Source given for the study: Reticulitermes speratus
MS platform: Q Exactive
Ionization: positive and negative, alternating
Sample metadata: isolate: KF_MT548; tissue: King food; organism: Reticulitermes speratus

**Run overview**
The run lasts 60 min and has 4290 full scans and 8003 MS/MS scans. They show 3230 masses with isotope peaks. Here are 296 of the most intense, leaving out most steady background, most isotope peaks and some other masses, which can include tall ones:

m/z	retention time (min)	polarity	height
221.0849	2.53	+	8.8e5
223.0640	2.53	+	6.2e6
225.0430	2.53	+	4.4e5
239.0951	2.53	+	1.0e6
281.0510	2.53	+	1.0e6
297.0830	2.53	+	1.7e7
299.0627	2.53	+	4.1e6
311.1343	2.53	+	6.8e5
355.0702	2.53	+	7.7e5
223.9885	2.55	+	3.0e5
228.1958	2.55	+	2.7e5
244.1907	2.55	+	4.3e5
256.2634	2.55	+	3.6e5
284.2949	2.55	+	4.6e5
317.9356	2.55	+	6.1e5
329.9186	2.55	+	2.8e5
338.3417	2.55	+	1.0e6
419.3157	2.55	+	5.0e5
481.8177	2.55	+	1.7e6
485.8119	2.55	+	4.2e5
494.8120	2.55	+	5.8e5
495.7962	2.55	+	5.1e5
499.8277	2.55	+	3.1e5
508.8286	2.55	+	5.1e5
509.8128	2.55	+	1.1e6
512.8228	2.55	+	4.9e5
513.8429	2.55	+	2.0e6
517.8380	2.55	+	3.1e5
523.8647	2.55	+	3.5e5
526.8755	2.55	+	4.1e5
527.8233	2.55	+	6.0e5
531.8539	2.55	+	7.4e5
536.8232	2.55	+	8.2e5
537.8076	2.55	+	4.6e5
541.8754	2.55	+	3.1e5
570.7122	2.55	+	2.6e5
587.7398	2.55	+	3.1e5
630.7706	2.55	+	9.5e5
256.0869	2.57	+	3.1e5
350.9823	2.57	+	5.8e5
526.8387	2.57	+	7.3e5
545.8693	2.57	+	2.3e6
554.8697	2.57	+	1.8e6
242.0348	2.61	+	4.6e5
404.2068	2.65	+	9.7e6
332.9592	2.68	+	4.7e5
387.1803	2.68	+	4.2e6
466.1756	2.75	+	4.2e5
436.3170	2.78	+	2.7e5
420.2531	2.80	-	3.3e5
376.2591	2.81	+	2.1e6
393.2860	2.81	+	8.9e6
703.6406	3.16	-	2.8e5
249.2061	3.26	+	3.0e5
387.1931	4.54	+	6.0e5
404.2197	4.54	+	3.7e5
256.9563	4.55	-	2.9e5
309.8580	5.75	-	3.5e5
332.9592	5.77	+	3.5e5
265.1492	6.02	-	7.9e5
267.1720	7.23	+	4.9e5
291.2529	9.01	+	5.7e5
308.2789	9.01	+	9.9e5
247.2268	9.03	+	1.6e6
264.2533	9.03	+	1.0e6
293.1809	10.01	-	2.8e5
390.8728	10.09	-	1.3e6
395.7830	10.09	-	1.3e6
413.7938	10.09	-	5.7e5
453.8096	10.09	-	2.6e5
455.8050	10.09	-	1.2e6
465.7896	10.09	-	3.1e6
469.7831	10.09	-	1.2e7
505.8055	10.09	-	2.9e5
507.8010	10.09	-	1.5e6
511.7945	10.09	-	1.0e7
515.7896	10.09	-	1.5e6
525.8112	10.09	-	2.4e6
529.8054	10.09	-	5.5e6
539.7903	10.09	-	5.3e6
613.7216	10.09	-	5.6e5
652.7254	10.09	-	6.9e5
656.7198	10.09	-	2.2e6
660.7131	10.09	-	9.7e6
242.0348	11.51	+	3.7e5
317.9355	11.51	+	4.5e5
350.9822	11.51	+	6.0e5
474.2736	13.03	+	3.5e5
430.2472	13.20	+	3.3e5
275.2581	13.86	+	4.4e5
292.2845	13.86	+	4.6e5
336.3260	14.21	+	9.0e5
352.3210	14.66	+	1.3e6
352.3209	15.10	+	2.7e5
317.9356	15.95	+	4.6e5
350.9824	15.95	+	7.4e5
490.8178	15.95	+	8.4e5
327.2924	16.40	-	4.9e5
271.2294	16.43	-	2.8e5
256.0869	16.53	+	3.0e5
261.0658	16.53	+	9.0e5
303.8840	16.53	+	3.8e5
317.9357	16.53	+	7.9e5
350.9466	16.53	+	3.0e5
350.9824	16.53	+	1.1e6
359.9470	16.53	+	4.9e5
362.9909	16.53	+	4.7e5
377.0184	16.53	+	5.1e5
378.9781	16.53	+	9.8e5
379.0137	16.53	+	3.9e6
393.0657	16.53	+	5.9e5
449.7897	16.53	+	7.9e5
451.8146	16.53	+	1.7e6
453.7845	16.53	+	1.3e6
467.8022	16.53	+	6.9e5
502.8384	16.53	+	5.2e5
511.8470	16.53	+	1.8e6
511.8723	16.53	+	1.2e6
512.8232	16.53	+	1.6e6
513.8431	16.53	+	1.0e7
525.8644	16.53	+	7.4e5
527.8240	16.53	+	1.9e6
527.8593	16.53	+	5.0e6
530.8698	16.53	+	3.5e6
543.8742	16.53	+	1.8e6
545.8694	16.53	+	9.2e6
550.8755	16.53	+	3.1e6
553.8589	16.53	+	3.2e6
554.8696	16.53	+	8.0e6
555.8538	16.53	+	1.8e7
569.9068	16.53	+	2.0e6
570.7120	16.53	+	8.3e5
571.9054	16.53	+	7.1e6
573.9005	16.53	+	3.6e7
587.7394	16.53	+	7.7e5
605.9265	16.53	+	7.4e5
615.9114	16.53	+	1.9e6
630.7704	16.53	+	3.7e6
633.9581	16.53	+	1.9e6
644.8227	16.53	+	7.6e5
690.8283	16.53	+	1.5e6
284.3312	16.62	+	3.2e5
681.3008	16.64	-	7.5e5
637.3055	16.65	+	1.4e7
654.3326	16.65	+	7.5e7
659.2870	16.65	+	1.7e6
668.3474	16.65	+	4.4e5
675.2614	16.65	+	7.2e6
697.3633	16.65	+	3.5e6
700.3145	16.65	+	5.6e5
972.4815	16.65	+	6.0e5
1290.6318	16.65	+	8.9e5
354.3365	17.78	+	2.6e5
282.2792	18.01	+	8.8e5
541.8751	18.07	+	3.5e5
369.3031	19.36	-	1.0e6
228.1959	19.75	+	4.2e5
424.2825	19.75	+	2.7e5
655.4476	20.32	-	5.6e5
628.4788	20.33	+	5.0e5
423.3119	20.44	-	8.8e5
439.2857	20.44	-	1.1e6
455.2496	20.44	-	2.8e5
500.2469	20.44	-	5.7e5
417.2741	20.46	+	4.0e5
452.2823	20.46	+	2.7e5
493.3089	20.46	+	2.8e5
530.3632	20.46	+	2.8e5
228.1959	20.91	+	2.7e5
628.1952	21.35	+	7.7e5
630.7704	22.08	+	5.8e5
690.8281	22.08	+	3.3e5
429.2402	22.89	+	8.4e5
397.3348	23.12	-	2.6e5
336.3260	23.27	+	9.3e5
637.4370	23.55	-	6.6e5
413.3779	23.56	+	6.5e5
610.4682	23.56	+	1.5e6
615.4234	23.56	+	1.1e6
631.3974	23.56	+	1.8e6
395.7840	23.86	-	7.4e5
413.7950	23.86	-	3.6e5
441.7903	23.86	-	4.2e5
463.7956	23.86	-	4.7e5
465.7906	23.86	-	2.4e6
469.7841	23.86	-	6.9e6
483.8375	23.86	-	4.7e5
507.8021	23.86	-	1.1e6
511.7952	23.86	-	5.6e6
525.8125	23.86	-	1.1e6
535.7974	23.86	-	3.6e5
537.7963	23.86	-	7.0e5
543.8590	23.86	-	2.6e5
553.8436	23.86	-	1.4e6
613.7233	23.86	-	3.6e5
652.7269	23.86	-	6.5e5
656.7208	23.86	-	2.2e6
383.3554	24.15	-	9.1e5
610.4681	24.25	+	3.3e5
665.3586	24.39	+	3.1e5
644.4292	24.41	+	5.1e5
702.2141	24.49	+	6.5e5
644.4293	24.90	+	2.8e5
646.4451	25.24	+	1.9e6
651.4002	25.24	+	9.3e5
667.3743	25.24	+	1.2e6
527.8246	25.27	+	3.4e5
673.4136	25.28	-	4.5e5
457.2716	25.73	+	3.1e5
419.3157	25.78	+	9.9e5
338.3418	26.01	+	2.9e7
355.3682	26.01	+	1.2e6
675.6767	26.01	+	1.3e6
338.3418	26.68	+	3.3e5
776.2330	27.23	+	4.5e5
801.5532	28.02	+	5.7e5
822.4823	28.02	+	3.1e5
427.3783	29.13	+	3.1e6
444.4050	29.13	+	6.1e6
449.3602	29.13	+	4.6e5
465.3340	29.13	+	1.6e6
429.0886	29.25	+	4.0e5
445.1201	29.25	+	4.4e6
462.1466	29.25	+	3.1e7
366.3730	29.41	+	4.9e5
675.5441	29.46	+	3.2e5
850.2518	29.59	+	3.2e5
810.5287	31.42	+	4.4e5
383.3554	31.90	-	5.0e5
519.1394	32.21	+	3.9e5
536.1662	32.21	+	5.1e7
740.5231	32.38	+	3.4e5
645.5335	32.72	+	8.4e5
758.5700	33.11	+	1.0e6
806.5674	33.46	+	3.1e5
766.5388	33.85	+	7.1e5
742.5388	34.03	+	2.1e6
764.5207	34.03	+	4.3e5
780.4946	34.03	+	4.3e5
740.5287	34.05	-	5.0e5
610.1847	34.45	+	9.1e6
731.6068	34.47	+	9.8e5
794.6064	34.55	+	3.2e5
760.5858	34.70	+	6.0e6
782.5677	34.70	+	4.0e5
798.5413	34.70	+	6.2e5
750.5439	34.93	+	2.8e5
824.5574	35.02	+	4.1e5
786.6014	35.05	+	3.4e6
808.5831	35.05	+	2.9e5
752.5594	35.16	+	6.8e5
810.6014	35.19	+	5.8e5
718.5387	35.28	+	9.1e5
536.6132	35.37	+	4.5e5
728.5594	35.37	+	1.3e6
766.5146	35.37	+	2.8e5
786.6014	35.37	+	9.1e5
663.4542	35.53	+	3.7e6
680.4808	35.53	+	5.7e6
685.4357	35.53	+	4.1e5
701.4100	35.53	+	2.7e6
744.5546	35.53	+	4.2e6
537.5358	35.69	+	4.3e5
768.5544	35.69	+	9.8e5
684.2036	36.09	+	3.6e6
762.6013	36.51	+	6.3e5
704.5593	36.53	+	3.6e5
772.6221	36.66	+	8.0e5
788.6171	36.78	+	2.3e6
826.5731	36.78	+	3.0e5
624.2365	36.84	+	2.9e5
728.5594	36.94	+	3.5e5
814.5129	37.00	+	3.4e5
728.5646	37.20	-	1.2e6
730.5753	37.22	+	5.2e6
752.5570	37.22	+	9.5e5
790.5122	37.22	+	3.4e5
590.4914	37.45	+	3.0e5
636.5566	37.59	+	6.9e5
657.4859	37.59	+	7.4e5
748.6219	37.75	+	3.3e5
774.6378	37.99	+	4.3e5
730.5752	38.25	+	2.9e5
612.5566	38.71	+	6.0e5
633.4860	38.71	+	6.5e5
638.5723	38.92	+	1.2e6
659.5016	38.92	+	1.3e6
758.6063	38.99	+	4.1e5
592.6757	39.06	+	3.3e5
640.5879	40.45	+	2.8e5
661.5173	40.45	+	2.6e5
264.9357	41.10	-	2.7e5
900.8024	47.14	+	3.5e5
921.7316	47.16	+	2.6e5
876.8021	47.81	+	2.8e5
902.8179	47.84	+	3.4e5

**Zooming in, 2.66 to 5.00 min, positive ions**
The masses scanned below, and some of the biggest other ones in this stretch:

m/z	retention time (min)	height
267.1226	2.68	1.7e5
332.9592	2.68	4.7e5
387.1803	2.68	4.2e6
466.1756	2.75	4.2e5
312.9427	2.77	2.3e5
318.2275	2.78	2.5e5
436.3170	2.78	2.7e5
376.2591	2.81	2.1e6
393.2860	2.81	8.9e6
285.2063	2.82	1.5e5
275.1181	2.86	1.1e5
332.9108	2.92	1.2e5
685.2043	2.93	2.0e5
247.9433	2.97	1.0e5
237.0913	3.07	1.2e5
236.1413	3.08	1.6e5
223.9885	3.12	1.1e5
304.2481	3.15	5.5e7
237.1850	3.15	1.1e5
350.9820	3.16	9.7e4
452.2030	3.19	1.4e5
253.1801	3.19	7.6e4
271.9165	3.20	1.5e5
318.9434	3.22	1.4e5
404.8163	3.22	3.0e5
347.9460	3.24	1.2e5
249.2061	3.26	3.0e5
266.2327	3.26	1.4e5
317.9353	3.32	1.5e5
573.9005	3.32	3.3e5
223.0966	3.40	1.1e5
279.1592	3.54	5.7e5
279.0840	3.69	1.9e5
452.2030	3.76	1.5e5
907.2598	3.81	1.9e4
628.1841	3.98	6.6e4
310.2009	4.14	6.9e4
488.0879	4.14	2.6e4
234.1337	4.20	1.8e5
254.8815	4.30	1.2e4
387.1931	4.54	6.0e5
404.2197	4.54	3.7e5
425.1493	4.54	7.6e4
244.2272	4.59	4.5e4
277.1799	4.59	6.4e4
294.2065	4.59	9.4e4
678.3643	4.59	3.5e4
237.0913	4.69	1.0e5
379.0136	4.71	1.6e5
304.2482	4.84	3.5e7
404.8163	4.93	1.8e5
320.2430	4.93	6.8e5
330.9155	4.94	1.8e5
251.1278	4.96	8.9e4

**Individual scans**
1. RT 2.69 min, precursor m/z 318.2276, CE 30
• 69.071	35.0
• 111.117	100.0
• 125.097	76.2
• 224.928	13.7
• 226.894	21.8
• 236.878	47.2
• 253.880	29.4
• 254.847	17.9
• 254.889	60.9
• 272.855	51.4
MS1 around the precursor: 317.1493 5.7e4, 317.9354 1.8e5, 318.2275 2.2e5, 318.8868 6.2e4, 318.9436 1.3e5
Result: Likely formula C16H28O5 ([M+NH4]+, ion C16H32NO5+). Much of the strong signal is not assigned to this ion. The spectrum may be mixed.

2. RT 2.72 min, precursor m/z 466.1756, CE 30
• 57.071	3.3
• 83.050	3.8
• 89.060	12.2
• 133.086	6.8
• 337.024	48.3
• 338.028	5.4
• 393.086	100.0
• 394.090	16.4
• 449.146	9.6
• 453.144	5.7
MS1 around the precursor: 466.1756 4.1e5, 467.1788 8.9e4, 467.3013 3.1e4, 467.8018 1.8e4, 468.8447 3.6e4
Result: No confident formula. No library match.

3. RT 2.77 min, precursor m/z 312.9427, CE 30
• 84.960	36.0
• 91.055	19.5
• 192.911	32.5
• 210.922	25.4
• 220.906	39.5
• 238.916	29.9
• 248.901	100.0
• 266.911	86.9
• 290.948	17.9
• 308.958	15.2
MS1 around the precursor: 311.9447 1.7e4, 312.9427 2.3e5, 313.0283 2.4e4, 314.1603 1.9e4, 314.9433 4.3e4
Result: Likely inorganic or metal-containing ion.

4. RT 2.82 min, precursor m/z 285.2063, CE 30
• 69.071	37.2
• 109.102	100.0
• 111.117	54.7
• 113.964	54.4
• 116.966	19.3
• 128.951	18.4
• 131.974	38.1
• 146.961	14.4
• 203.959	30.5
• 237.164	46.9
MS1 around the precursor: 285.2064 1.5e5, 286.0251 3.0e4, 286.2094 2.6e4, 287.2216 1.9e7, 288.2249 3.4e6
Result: No confident formula. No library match.

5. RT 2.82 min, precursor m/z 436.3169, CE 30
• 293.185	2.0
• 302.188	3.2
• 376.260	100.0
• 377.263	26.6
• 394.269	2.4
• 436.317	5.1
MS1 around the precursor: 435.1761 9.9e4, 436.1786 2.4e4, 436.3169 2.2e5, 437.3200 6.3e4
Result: Formula candidates: C24H42N3O4+ 0.54. If right, neutral C24H41N3O4, [M+H]+. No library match.

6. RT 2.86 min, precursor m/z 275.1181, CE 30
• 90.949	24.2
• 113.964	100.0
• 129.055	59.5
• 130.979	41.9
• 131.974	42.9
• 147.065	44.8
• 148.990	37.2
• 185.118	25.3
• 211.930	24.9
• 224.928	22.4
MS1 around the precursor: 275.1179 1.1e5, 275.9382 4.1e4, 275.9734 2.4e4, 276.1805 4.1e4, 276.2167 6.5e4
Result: Reads as iron adduct ion (FeC11H25NO3+).

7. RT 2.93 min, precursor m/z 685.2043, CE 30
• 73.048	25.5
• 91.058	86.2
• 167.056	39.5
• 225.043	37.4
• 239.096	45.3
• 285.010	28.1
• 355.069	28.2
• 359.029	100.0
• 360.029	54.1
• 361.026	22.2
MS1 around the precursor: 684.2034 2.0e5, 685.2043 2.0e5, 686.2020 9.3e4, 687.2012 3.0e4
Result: Likely siloxane background ion.

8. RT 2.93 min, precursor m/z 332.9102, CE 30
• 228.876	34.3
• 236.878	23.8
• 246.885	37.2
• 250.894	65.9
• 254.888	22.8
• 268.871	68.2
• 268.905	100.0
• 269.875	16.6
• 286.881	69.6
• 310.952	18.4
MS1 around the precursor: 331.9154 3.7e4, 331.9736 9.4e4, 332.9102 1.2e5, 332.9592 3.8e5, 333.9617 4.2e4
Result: Likely inorganic or metal-containing ion. The spectrum may be mixed.

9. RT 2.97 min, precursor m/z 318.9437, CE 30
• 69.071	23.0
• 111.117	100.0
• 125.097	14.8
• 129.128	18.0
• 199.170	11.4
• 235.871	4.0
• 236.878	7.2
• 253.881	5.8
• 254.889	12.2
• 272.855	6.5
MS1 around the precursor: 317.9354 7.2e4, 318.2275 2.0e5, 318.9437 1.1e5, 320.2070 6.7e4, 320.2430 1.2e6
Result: No confident formula. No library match. The spectrum may be mixed.

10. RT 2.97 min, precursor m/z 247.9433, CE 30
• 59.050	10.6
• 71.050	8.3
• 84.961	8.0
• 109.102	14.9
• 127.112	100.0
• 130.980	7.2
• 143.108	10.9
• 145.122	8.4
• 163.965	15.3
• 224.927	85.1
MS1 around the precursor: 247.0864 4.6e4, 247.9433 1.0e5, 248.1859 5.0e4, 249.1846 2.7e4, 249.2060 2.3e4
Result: No confident formula. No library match.

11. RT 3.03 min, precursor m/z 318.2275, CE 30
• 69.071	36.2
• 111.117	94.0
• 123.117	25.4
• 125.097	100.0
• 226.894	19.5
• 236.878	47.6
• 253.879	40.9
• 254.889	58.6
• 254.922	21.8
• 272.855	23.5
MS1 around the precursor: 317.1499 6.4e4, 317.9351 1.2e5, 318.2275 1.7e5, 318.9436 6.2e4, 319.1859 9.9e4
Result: Likely formula C16H28O5 ([M+NH4]+, ion C16H32NO5+).
Annotated peaks:
  69.071 C5H9+
  111.117 C8H15+
  123.117 C9H15+
  125.097 C8H13O+

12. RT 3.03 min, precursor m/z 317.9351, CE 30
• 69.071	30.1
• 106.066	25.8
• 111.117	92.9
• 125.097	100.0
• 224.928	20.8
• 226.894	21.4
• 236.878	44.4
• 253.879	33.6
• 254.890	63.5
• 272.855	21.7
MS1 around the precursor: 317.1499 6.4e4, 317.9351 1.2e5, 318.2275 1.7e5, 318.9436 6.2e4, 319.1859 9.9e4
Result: No confident formula. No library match. The spectrum may be mixed.

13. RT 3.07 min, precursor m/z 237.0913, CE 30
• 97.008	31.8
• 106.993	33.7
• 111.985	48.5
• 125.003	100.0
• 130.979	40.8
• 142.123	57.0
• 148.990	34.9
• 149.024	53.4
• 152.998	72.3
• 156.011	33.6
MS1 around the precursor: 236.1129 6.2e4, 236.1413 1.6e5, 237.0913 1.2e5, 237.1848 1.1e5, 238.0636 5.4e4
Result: No confident formula. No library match. The spectrum may be mixed.

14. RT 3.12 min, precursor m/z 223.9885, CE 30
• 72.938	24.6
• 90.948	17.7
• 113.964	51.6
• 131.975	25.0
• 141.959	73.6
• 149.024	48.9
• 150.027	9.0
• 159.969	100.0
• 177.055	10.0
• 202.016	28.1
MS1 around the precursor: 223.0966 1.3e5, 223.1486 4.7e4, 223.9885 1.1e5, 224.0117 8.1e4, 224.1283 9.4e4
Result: Likely inorganic or metal-containing ion. The spectrum may be mixed.

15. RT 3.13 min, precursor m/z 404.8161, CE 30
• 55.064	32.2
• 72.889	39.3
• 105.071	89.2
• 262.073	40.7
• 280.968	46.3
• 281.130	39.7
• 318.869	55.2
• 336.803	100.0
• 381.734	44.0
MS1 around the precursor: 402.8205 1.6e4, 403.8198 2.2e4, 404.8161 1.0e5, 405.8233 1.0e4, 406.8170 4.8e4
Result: Likely inorganic or metal-containing ion. A better scan would help confirm this.

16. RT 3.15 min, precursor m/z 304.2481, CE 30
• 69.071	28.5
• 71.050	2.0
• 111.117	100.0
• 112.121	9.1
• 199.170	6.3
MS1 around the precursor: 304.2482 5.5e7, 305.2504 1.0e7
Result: Likely 2,2,4-Trimethyl-1,3-pentadienol diisobutyrate, CC(C)C(=O)OCC(C)(C)C(OC(=O)C(C)C)C(C)C (C16H30O4, [M+NH4]+). Likely class: Carboxylic acids and derivatives.
Annotated peaks:
  69.071 C5H9+
  111.117 C8H15+
  199.170 C12H23O2+
Structure candidates for C16H30O4 [M+NH4]+, most likely first:
  2,2,4-Trimethyl-1,3-pentadienol diisobutyrate, CC(C)C(=O)OCC(C)(C)C(OC(=O)C(C)C)C(C)C, p=0.87
  (3-butanoyloxy-2,2,4-trimethylpentyl) butanoate, CCCC(=O)OCC(C)(C)C(OC(=O)CCC)C(C)C, p=0.04
  not listed, p=0.09

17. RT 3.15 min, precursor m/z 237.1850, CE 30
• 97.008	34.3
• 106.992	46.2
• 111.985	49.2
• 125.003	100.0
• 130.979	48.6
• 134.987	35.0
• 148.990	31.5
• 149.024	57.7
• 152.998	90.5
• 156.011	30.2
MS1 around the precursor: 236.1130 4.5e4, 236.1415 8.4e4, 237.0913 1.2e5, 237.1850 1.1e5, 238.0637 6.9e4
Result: Best ion formula, uncertain: C15H25O2+. The call may need more than this one scan. Much of the strong signal is not assigned to this ion. The spectrum may be mixed.

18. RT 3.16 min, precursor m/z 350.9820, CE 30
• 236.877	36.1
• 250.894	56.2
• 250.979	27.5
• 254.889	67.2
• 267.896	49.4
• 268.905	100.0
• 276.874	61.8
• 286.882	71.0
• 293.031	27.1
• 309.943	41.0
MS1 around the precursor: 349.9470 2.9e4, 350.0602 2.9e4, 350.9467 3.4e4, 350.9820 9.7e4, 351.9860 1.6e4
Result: Likely inorganic or metal-containing ion.

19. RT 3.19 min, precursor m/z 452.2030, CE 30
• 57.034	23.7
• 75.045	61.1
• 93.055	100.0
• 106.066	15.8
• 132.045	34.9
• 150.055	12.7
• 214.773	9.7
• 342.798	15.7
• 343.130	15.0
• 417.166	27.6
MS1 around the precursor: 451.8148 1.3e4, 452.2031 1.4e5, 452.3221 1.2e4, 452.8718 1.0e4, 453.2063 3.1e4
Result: Likely formula C21H26N2O8 ([M+NH4]+, ion C21H30N3O8+). Likely class: Benzene and substituted derivatives.
Annotated peaks:
  57.034 C3H5O+
  75.045 C3H7O2+
  93.055 C3H9O3+
  106.066 C7H8N+
  132.045 C8H6NO+
  150.055 C8H8NO2+
  343.130 C18H19N2O5+
  417.166 C21H25N2O7+
Structure candidates for C21H26N2O8 [M+NH4]+, most likely first:
  O=C(Nc1ccc(Cc2ccc(NC(=O)OCC(O)CO)cc2)cc1)OCC(O)CO (in silico), p=0.21
  O=C(Nc1ccc(Cc2ccc(NC(=O)OC(CO)CO)cc2)cc1)OC(CO)CO, p=0.06
  not listed, p=0.73

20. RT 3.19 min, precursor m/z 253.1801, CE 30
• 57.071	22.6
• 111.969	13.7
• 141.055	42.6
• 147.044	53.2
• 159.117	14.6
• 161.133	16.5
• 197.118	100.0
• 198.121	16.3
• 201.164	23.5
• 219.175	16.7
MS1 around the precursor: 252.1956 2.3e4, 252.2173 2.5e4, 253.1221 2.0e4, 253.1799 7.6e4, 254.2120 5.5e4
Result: Likely formula C15H24O3 ([M+H]+, ion C15H25O3+).
Annotated peaks:
  57.071 C4H9+
  141.055 C7H9O3+
  159.117 C12H15+
  161.133 C12H17+
  197.118 C11H17O3+

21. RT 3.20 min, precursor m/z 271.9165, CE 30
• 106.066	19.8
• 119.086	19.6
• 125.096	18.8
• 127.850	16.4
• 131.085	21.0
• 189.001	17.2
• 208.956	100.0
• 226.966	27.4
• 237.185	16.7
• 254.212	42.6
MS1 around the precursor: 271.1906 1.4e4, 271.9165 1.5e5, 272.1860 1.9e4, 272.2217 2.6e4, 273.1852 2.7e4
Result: No confident formula. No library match.

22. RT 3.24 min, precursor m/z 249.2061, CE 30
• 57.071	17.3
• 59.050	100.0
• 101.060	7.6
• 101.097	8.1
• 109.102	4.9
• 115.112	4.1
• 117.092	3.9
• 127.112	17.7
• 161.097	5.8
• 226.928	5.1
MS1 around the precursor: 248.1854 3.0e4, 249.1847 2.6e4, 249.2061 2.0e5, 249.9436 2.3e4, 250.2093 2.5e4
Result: Likely formula C13H28O4 ([M+H]+, ion C13H29O4+). Likely class: Organooxygen compounds. Another ion of the same compound would help confirm this.
Annotated peaks:
  57.071 C4H9+
  59.050 C3H7O+
  101.060 C5H9O2+
  101.097 C6H13O+
  109.102 C8H13+
  115.112 C7H15O+
  127.112 C8H15O+

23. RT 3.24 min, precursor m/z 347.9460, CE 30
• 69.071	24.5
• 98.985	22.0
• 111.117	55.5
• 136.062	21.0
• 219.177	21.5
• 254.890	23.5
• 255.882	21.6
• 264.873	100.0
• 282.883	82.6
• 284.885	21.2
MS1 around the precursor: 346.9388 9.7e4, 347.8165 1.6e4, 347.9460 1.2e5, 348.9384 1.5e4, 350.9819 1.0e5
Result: Likely inorganic or metal-containing ion.

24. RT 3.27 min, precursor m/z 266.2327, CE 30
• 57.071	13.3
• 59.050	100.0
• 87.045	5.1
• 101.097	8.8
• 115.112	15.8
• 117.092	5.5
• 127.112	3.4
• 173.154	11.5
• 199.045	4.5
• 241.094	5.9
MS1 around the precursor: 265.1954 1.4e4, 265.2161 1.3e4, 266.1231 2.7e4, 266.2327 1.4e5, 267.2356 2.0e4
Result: Appears at about the same time as scan 22, and together they fit one molecule, C13H28O4, as [M+H]+ there and [M+NH4]+ here. The ion is then C13H32NO4+.
Annotated peaks:
  57.071 C4H9+
  59.050 C3H7O+
  87.045 C4H7O2+
  101.097 C6H13O+
  115.112 C7H15O+
  117.092 C6H13O2+
  173.154 C10H21O2+

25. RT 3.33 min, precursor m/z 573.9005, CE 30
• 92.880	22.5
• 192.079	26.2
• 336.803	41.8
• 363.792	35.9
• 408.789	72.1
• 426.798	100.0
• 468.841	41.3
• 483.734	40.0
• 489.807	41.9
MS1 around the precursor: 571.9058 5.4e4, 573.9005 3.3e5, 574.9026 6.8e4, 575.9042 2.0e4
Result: Likely inorganic or metal-containing ion.

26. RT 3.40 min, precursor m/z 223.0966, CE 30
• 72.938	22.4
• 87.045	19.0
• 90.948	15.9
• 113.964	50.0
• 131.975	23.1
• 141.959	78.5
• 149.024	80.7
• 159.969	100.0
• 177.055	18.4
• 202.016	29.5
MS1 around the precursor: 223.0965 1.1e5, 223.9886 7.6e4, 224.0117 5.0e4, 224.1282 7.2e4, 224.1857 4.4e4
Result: Ion formula C12H15O4+; adduct and structure open. Much of the strong signal is not assigned to this ion.

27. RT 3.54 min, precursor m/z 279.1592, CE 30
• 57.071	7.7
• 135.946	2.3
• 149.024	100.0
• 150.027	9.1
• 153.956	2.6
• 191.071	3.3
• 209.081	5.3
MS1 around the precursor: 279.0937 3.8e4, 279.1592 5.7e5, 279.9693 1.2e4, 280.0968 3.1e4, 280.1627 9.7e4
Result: [M+H]+ of C16H22O4; a weak lead is Dibutyl phthalate, CCCCOC(=O)c1ccccc1C(=O)OCCCC or something close to it. Likely class: Benzene and substituted derivatives.
Annotated peaks:
  57.071 C4H9+
  149.024 C8H5O3+
  209.081 C11H13O4+

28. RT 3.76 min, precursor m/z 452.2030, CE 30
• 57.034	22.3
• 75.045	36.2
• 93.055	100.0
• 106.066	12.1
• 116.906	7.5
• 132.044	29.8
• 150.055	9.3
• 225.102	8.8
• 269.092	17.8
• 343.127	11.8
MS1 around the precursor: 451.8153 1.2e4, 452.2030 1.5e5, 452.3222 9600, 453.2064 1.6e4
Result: Likely formula C21H26N2O8 ([M+NH4]+, ion C21H30N3O8+). Likely class: Benzene and substituted derivatives.
Annotated peaks:
  57.034 C3H5O+
  75.045 C3H7O2+
  93.055 C3H9O3+
  106.066 C7H8N+
  132.044 C8H6NO+
  150.055 C8H8NO2+
  343.127 C15H21NO8+•
Structure candidates for C21H26N2O8 [M+NH4]+, most likely first:
  O=C(Nc1ccc(Cc2ccc(NC(=O)OCC(O)CO)cc2)cc1)OCC(O)CO (in silico), p=0.21
  O=C(Nc1ccc(Cc2ccc(NC(=O)OC(CO)CO)cc2)cc1)OC(CO)CO, p=0.06
  not listed, p=0.73

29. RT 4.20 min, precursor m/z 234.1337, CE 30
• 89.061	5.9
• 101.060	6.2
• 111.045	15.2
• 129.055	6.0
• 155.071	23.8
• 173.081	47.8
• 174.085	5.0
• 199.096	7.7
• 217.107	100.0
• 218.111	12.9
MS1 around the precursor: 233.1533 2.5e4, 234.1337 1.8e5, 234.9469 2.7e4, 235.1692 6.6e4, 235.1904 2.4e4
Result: Ion formula C10H20NO5+; adduct and structure open.
Annotated peaks:
  89.061 C4H9O2+
  101.060 C5H9O2+
  111.045 C6H7O2+
  129.055 C6H9O3+
  155.071 C8H11O3+
  173.081 C8H13O4+
  199.096 C10H15O4+
  217.107 C10H17O5+

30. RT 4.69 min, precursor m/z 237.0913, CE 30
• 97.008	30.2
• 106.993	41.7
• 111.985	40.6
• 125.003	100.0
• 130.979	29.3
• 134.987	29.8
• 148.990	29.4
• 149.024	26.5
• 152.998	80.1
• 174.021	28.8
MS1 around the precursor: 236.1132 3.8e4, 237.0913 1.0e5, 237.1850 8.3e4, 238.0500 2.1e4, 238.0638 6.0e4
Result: No confident formula. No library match. The spectrum may be mixed.

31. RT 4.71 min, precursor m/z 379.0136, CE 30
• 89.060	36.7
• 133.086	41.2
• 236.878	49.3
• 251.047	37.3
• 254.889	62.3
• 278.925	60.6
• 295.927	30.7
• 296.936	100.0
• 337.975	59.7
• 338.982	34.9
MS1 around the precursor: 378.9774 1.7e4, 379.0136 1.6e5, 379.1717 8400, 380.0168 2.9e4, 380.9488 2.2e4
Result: Likely inorganic or metal-containing ion.

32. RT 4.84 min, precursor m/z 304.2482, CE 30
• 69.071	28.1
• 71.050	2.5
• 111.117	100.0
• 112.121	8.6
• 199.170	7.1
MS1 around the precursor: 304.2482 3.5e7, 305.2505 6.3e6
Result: Likely 2,2,4-Trimethyl-1,3-pentadienol diisobutyrate, CC(C)C(=O)OCC(C)(C)C(OC(=O)C(C)C)C(C)C (C16H30O4, [M+NH4]+). Likely class: Carboxylic acids and derivatives.
Annotated peaks:
  69.071 C5H9+
  111.117 C8H15+
  199.170 C12H23O2+
Structure candidates for C16H30O4 [M+NH4]+, most likely first:
  2,2,4-Trimethyl-1,3-pentadienol diisobutyrate, CC(C)C(=O)OCC(C)(C)C(OC(=O)C(C)C)C(C)C, p=0.87
  (3-butanoyloxy-2,2,4-trimethylpentyl) butanoate, CCCC(=O)OCC(C)(C)C(OC(=O)CCC)C(C)C, p=0.04
  not listed, p=0.09

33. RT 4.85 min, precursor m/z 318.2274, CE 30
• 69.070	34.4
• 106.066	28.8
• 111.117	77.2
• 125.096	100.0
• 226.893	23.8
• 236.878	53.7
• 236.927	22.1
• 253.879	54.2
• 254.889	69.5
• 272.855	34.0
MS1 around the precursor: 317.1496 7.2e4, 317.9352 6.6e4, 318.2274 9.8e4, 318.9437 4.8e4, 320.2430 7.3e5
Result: Ion formula C16H32NO5+; adduct and structure open. Much of the strong signal is not assigned to this ion. The spectrum may be mixed.

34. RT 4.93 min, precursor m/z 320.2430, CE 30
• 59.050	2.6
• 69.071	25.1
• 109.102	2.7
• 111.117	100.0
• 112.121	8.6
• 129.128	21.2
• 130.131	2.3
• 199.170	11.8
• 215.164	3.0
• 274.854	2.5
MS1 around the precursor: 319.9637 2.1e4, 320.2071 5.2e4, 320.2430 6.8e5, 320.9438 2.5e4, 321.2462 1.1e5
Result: Likely formula C16H30O5 ([M+NH4]+, ion C16H34NO5+).
Annotated peaks:
  69.071 C5H9+
  111.117 C8H15+
  129.128 C8H17O+
  199.170 C12H23O2+

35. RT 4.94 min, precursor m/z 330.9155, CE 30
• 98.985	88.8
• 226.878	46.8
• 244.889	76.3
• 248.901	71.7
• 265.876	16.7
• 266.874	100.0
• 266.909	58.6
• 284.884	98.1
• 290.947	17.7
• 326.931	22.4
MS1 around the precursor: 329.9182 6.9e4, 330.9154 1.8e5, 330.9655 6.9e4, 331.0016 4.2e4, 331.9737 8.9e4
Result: Likely inorganic or metal-containing ion.

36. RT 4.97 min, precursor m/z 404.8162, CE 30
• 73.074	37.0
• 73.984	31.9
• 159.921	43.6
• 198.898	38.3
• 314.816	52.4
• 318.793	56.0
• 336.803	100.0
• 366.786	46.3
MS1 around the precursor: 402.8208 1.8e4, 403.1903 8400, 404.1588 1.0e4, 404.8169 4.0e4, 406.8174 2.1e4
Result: Likely inorganic or metal-containing ion.

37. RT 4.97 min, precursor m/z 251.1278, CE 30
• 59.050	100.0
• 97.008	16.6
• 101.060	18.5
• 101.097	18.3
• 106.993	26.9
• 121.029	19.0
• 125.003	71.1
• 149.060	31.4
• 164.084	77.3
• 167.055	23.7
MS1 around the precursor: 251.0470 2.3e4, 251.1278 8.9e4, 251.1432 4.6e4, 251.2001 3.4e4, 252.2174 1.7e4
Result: Likely formula C14H18O4 ([M+H]+, ion C14H19O4+). The spectrum may be mixed.
Annotated peaks:
  59.050 C3H7O+
  101.060 C5H9O2+
  101.097 C6H13O+
  121.029 C7H5O2+
  149.060 C9H9O2+
  164.084 C10H12O2+•
Structure candidates for C14H18O4 [M+H]+, most likely first:
  Dipropyl phthalate, CCCOC(=O)c1ccccc1C(=O)OCCC, p=0.15
  not listed, p=0.85

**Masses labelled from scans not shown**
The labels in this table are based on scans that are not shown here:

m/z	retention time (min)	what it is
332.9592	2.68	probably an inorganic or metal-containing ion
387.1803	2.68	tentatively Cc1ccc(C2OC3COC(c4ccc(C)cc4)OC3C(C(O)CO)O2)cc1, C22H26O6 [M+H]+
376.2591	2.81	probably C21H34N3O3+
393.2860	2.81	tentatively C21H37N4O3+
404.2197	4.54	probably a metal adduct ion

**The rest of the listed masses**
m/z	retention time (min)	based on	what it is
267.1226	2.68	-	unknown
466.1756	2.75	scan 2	unknown
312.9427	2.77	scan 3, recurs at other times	probably an inorganic or metal-containing ion (perhaps background, or a peak's tail)
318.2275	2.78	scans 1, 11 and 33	probably C16H28O5 [M+NH4]+ (the spectrum may be mixed)
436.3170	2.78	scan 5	unknown
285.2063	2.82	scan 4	unknown
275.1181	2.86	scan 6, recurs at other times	probably an iron adduct ion (perhaps background, or a peak's tail)
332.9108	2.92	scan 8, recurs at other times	probably an inorganic or metal-containing ion (perhaps background, or a peak's tail)
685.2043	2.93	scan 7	probably a siloxane background ion
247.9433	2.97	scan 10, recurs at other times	unknown (perhaps background, or a peak's tail)
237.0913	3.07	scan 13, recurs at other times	unknown (perhaps background, or a peak's tail)
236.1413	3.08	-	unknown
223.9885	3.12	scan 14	probably an inorganic or metal-containing ion
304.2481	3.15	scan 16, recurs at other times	likely 2,2,4-Trimethyl-1,3-pentadienol diisobutyrate, C16H30O4 [M+NH4]+, usually a lab contaminant (perhaps background, or a peak's tail)
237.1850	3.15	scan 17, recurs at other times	tentatively C15H25O2+ (the spectrum may be mixed) (perhaps background, or a peak's tail)
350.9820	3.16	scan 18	probably an inorganic or metal-containing ion
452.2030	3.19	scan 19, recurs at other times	probably C21H26N2O8 [M+NH4]+ (perhaps background, or a peak's tail)
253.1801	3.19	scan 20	probably C15H24O3 [M+H]+
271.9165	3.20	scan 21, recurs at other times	unknown (perhaps background, or a peak's tail)
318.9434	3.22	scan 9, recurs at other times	unknown (perhaps background, or a peak's tail)
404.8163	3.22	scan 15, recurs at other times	probably an inorganic or metal-containing ion (perhaps background, or a peak's tail)
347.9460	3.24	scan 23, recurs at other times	probably an inorganic or metal-containing ion (perhaps background, or a peak's tail)
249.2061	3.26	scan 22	probably C13H28O4 [M+H]+
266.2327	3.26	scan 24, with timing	probably [M+NH4]+ of the molecule that gives 249.2061 (C13H28O4)
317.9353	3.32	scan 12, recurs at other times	unknown (perhaps background, or a peak's tail)
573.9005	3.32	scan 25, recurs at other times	probably an inorganic or metal-containing ion (perhaps background, or a peak's tail)
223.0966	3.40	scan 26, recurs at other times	probably C12H15O4+ (the spectrum may be mixed) (perhaps background, or a peak's tail)
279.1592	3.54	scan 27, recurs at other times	tentatively Dibutyl phthalate or an isomer, C16H22O4 [M+H]+, usually a lab contaminant (perhaps background, or a peak's tail)
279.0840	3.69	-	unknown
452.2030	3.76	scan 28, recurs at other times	probably C21H26N2O8 [M+NH4]+ (perhaps background, or a peak's tail)
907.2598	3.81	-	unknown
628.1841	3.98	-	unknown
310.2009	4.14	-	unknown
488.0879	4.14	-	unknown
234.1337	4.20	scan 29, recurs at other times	C10H20NO5+ (perhaps background, or a peak's tail)
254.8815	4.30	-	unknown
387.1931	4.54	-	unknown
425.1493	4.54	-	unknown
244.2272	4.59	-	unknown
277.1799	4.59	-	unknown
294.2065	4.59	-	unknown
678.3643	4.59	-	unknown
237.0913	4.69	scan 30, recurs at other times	unknown (perhaps background, or a peak's tail)
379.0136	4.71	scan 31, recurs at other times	probably an inorganic or metal-containing ion (perhaps background, or a peak's tail)
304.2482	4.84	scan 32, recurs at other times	likely 2,2,4-Trimethyl-1,3-pentadienol diisobutyrate, C16H30O4 [M+NH4]+, usually a lab contaminant (perhaps background, or a peak's tail)
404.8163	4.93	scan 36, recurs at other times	probably an inorganic or metal-containing ion (perhaps background, or a peak's tail)
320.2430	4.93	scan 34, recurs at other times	probably C16H30O5 [M+NH4]+ (perhaps background, or a peak's tail)
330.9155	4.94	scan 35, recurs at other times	probably an inorganic or metal-containing ion (perhaps background, or a peak's tail)
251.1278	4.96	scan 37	probably C14H18O4 [M+H]+ (the spectrum may be mixed)

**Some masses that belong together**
- At 3.26 min, 2 masses probably come from one molecule, C13H28O4: 249.2061 [M+H]+ and 266.2327 [M+NH4]+.